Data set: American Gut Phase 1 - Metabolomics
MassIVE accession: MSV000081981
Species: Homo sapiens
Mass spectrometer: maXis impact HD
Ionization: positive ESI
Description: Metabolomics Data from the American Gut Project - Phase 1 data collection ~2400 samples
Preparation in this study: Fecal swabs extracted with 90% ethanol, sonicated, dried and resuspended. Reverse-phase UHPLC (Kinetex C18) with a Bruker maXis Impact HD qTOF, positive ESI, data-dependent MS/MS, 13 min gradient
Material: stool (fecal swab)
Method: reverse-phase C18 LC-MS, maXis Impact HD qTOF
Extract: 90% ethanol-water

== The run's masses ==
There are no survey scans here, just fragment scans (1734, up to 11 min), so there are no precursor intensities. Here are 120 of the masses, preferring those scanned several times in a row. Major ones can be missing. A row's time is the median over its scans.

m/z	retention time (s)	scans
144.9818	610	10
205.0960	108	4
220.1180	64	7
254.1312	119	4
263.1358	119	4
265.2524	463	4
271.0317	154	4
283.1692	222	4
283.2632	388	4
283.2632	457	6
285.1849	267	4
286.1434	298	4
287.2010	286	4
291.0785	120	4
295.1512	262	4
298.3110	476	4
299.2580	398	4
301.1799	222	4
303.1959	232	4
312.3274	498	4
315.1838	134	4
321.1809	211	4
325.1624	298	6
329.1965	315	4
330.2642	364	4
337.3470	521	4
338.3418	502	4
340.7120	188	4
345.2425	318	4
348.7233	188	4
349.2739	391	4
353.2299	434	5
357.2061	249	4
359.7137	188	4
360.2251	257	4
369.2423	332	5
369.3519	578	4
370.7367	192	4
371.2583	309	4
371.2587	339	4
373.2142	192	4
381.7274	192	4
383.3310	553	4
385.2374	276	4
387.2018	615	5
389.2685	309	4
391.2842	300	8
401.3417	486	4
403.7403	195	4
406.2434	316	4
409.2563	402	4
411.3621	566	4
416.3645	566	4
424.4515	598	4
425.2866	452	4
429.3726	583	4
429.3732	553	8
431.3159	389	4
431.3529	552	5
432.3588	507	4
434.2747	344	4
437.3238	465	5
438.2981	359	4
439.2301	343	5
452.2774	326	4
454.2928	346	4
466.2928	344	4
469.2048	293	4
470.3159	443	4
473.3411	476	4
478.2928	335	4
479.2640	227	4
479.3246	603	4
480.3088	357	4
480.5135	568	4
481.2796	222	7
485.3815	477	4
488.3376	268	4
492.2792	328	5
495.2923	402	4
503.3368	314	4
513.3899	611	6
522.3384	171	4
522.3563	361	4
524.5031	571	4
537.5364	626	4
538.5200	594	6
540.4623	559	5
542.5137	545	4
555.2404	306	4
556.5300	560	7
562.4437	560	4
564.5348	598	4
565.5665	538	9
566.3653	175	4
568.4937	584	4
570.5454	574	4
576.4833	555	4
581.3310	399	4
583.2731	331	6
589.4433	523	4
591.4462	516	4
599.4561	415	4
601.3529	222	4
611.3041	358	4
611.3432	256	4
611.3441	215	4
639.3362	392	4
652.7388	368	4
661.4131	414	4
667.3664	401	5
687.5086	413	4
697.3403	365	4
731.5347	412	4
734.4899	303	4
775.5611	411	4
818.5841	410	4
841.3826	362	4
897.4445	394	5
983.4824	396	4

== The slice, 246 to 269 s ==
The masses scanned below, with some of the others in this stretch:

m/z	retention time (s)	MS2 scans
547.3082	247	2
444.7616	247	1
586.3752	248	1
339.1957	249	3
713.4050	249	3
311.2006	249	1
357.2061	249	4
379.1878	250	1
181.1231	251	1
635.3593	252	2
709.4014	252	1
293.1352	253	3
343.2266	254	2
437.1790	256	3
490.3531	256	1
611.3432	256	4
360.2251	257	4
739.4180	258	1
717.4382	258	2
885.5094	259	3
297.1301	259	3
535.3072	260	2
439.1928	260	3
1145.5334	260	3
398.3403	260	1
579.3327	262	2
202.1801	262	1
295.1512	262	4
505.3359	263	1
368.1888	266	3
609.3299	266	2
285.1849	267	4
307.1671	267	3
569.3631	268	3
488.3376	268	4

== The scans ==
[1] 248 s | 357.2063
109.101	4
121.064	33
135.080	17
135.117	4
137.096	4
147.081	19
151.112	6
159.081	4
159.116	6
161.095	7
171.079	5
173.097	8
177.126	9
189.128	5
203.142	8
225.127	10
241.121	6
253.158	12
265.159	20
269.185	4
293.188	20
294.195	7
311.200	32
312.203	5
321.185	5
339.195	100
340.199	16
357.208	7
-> Composition C22H29O4+; not identified further. Confidence 1.00. Likely class: Steroids and steroid derivatives.
Peak formulas, by exact mass:
  121.064 C8H9O+
  135.080 C9H11O+
  135.117 C10H15+
  137.096 C9H13O+
  147.081 C10H11O+
  151.112 C10H15O+
  159.081 C11H11O+
  159.116 C12H15+
  161.095 C11H13O+
  171.079 C12H11O+
  173.097 C12H13O+
  177.126 C12H17O+
  189.128 C13H17O+
  203.142 C14H19O+
  225.127 C16H17O+
  241.121 C16H17O2+
  253.158 C18H21O+
  265.159 C19H21O+ (loss of C3H8O3)
  293.188 C21H25O+ (loss of CH2O2 + H2O)
  311.200 C21H27O2+ (loss of CH2O2)
  321.185 C22H25O2+ (loss of 2 H2O)
  339.195 C22H27O3+ (loss of H2O)
  357.208 precursor

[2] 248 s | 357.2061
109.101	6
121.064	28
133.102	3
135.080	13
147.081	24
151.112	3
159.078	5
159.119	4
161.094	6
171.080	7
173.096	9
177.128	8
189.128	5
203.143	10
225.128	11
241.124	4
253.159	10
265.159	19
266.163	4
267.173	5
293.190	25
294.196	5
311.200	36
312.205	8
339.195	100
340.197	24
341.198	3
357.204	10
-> Composition C22H29O4+; not identified further. Confidence 1.00. Likely class: Steroids and steroid derivatives.
Peak formulas, by exact mass:
  109.101 C8H13+
  121.064 C8H9O+
  135.080 C9H11O+
  147.081 C10H11O+
  171.080 C12H11O+
  173.096 C12H13O+
  177.128 C12H17O+
  189.128 C13H17O+
  203.143 C14H19O+
  225.128 C16H17O+
  253.159 C18H21O+
  265.159 C19H21O+ (loss of C3H8O3)
  267.173 C19H23O+ (loss of C3H6O3)
  293.190 C21H25O+ (loss of CH2O2 + H2O)
  311.200 C21H27O2+ (loss of CH2O2)
  339.195 C22H27O3+ (loss of H2O)
  357.204 precursor

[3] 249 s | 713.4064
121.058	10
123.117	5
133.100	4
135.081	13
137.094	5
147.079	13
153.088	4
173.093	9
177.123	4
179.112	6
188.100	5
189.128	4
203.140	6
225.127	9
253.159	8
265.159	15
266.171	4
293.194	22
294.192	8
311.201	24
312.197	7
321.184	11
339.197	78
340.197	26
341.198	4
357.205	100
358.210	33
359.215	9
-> Composition C44H57O8+; not identified further. Confidence 0.94. Likely class: Steroids and steroid derivatives.
Peak formulas, by exact mass:
  123.117 C9H15+
  133.100 C10H13+
  135.081 C9H11O+
  189.128 C13H17O+
  225.127 C16H17O+
  253.159 C18H21O+
  265.159 C19H21O+
  293.194 C14H29O6+
  311.201 C21H27O2+
  321.184 C22H25O2+
  357.205 C22H29O4+

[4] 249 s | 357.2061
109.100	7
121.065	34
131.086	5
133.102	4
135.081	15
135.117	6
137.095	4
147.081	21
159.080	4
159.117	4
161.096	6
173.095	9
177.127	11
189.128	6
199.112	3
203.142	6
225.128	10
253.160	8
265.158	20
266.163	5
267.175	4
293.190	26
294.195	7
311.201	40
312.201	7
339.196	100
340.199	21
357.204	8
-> Composition C22H29O4+; not identified further. Confidence 1.00. Likely class: Steroids and steroid derivatives.
Peak formulas, by exact mass:
  109.100 C8H13+
  121.065 C8H9O+
  131.086 C10H11+
  133.102 C10H13+
  135.081 C9H11O+
  135.117 C10H15+
  147.081 C10H11O+
  159.080 C11H11O+
  159.117 C12H15+
  161.096 C11H13O+
  173.095 C12H13O+
  177.127 C12H17O+
  189.128 C13H17O+
  203.142 C14H19O+
  225.128 C16H17O+
  265.158 C19H21O+ (loss of C3H8O3)
  293.190 C21H25O+ (loss of CH2O2 + H2O)
  311.201 C21H27O2+ (loss of CH2O2)
  339.196 C22H27O3+ (loss of H2O)
  357.204 precursor

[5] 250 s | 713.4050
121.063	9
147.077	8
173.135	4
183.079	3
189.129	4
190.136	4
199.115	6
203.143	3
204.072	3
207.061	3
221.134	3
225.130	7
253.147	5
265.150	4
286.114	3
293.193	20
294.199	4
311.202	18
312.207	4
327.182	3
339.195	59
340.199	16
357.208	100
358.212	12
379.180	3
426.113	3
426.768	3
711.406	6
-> Composition C44H57O8+; not identified further. Another ion of the same compound would help confirm this. Confidence 0.91.
Peak formulas, by exact mass:
  311.202 C21H27O2+
  339.195 C22H27O3+
  357.208 C22H29O4+

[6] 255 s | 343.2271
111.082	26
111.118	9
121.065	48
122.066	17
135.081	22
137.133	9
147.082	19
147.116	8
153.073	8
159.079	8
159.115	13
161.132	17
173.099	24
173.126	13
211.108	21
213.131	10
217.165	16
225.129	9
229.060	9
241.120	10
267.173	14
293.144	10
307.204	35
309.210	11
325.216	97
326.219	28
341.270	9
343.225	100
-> Composition C22H31O3+; not identified further. Confidence 1.00.
Ranked candidates for C22H30O3 [M+H]+:
  0.07 megestrol, CC(=O)C1(O)CCC2C3C=C(C)C4=CC(=O)CCC4(C)C3CCC21C
  0.05 CC12C=CC(=O)CC1CCC1C2CCC2(C)C1CCC21CCC(=O)O1
  0.05 COc1ccc2c(c1)CCC1C2CCC2(C)C3(O)CCC12CC(O)C3
  0.03 COc1ccc2c(c1)CCC1C2CCC2(C)C1C(C)CC2(O)C(C)=O
  0.80 not listed
Peak formulas, by exact mass:
  121.065 C8H9O+
  135.081 C9H11O+
  137.133 C10H17+
  147.116 C11H15+
  159.079 C11H11O+
  161.132 C12H17+
  267.173 C19H23O+ (loss of C3H8O2)
  307.204 C22H27O+ (loss of 2 H2O)
  325.216 C22H29O2+ (loss of H2O)
  343.225 precursor

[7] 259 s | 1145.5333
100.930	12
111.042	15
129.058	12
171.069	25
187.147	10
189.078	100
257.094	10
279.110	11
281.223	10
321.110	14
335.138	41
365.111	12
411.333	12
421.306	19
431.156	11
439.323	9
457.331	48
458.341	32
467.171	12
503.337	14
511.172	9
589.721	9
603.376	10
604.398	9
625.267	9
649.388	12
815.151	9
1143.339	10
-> Composition C55H85O25+; not identified further. A better scan would help confirm this.

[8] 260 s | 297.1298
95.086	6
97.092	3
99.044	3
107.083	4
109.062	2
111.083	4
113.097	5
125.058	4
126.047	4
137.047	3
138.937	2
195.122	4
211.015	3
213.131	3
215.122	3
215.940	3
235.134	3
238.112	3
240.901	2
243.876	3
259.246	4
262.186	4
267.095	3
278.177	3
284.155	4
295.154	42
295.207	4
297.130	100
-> Composition C13H22NaO6+; not identified further. A better scan would help confirm this.

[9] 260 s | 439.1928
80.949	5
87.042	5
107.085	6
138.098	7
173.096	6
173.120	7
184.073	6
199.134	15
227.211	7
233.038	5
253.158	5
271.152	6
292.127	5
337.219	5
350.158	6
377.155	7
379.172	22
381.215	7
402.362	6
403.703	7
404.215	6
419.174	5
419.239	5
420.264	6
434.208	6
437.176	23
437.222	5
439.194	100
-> Ion formula probably C20H32NaO9+. A better scan would help confirm this.

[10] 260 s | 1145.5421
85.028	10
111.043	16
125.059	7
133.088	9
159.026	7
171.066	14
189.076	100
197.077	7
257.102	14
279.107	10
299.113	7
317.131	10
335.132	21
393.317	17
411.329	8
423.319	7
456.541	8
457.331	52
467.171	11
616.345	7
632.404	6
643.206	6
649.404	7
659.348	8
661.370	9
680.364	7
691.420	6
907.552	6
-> Tentatively CC(=O)OC1C(C)OC(OC(=O)C23CCC(C)(C)CC2C2=CCC4C5(C)CC(O)C(OC6OC(C(=O)O)C(O)C(O)C6O)C(C)(C(=O)O)C5CCC4(C)C2(C)CC3)C(OC2OC(C)C(O)C(O)C2O)C1OC1OCC(O)(CO)C1O or a related isomer (C55H84O25, [M+H]+). Confidence 0.58. Likely class: Prenol lipids.
Ranked candidates for C55H84O25 [M+H]+:
  0.22 CC(=O)OC1C(C)OC(OC(=O)C23CCC(C)(C)CC2C2=CCC4C5(C)CC(O)C(OC6OC(C(=O)O)C(O)C(O)C6O)C(C)(C(=O)O)C5CCC4(C)C2(C)CC3)C(OC2OC(C)C(O)C(O)C2O)C1OC1OCC(O)(CO)C1O
  0.78 not listed
Peak formulas, by exact mass:
  85.028 C4H5O2+
  111.043 C6H7O2+
  125.059 C7H9O2+
  189.076 C8H13O5+
  257.102 C12H17O6+
  279.107 C11H19O8+
  299.113 C14H19O7+
  317.131 C25H17+
  335.132 C14H23O9+
  457.331 C29H45O4+
  467.171 C26H27O8+
  643.206 C25H39O19+
  659.348 C29H55O16+
  661.370 C40H53O8+
  691.420 C42H59O8+

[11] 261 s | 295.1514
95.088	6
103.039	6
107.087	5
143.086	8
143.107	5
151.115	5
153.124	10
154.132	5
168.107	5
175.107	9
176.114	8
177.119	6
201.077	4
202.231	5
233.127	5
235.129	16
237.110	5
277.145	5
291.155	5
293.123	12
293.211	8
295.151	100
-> Ion formula probably C14H24NaO5+. A better scan would help confirm this.

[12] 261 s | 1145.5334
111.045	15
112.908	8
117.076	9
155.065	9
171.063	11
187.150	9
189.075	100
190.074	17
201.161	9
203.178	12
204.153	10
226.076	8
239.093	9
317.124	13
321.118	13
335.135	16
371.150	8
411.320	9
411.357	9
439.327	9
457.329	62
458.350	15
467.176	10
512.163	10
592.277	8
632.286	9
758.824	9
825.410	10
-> Likely CC(=O)OC1C(C)OC(OC(=O)C23CCC(C)(C)CC2C2=CCC4C5(C)CC(O)C(OC6OC(C(=O)O)C(O)C(O)C6O)C(C)(C(=O)O)C5CCC4(C)C2(C)CC3)C(OC2OC(C)C(O)C(O)C2O)C1OC1OCC(O)(CO)C1O or a close isomer (C55H84O25, [M+H]+). Confidence 0.75. Likely class: Prenol lipids.
Ranked candidates for C55H84O25 [M+H]+:
  0.43 CC(=O)OC1C(C)OC(OC(=O)C23CCC(C)(C)CC2C2=CCC4C5(C)CC(O)C(OC6OC(C(=O)O)C(O)C(O)C6O)C(C)(C(=O)O)C5CCC4(C)C2(C)CC3)C(OC2OC(C)C(O)C(O)C2O)C1OC1OCC(O)(CO)C1O
  0.57 not listed
Peak formulas, by exact mass:
  189.075 C8H13O5+
  203.178 C15H23+
  317.124 C14H21O8+
  321.118 C13H21O9+
  335.135 C14H23O9+
  371.150 C21H23O6+
  439.327 C22H47O8+
  457.329 C29H45O4+
  512.163 C34H24O5+•
  825.410 C38H65O19+

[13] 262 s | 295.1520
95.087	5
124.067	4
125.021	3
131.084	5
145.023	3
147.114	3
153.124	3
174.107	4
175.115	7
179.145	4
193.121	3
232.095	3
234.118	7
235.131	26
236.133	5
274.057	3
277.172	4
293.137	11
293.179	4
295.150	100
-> Composition C14H24NaO5+; not identified further. A better scan would help confirm this.

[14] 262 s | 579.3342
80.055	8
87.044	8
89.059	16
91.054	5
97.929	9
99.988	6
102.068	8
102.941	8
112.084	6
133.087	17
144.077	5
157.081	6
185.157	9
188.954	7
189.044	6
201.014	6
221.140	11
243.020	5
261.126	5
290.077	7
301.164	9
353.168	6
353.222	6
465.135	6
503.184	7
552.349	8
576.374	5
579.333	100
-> Composition C26H52NaO12+; not identified further. Another ion of the same compound would help confirm this.

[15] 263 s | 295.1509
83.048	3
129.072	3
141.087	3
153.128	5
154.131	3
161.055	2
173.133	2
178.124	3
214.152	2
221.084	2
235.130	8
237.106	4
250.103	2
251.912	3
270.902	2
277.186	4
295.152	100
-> Ion formula probably C14H24NaO5+. A better scan would help confirm this.

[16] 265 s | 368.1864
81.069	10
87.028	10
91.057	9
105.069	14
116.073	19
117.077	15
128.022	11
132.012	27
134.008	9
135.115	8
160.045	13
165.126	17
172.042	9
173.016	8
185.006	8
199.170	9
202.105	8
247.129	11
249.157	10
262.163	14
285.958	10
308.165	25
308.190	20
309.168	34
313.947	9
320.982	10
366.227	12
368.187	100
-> Ion formula probably C19H30NO4S+. A better scan would help confirm this.

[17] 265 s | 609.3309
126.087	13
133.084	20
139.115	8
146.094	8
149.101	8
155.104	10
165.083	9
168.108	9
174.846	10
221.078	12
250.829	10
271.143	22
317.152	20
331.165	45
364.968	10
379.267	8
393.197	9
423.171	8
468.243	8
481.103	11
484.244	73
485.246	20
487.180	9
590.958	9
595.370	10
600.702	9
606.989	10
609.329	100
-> Ion formula probably C33H45N4O7+. A better scan would help confirm this. Confidence 0.61.
Peak formulas, by exact mass:
  221.078 C10H11N3O3+•
  271.143 C16H19N2O2+
  317.152 C22H21O2+
  331.165 C18H23N2O4+
  468.243 C30H32N2O3+•
  484.244 C26H34N3O6+
  609.329 precursor

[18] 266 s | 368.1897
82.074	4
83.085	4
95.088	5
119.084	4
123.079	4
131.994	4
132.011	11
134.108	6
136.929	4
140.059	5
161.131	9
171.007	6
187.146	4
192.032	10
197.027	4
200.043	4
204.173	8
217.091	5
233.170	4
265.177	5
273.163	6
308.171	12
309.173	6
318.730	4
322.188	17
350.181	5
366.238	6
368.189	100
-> Ion formula probably C19H30NO4S+. A better scan would help confirm this.

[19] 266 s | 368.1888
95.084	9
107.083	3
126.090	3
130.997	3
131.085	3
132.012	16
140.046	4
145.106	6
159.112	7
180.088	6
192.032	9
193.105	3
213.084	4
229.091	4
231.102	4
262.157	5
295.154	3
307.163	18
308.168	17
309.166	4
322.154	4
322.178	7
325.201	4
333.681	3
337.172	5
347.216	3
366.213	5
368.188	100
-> Ion formula probably C19H30NO4S+. A better scan would help confirm this.

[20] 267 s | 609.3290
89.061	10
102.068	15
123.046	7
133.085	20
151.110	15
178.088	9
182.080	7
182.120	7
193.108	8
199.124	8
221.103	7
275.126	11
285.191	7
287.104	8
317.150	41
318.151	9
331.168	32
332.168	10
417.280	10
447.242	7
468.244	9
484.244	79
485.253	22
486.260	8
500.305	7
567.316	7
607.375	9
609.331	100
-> Ion formula probably C33H45N4O7+. A better scan would help confirm this. Confidence 0.71.
Peak formulas, by exact mass:
  151.110 C8H13N3+•
  182.080 C9H12NO3+
  193.108 C9H13N4O+
  221.103 C10H13N4O2+
  285.191 C13H25N4O3+
  317.150 C17H21N2O4+
  331.168 C23H23O2+
  417.280 C29H37O2+
  447.242 C31H31N2O+
  485.253 C28H37O7+
  486.260 C26H36N3O6+
  567.316 C31H43N4O6+ (loss of C2H2O)
  609.331 precursor

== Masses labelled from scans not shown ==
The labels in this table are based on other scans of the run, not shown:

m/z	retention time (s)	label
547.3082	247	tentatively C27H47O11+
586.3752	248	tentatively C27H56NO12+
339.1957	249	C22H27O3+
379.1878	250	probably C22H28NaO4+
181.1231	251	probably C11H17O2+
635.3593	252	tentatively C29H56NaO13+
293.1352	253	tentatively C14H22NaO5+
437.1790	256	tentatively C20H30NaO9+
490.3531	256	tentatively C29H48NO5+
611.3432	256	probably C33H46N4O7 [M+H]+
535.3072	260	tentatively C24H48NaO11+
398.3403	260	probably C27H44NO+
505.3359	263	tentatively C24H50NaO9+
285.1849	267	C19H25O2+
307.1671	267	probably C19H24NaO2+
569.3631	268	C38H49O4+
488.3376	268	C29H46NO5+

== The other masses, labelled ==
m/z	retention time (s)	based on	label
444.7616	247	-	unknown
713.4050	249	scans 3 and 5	C44H57O8+
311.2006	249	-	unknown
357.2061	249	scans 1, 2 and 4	C22H29O4+
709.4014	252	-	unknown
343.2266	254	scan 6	C22H31O3+
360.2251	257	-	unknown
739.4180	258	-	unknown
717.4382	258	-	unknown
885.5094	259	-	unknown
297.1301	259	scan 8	probably C13H22NaO6+
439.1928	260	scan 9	tentatively C20H32NaO9+
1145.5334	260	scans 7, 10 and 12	likely CC(=O)OC1C(C)OC(OC(=O)C23CCC(C)(C)CC2C2=CCC4C5(C)CC(O)C(OC6OC(C(=O)O)C(O)C(O)C6O)C(C)(C(=O)O)C5CCC4(C)C2(C)CC3)C(OC2OC(C)C(O)C(O)C2O)C1OC1OCC(O)(CO)C1O or an isomer, C55H84O25 [M+H]+
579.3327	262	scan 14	probably C26H52NaO12+
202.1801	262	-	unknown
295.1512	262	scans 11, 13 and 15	tentatively C14H24NaO5+
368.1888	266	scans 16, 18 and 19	tentatively C19H30NO4S+
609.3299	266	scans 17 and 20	tentatively C33H45N4O7+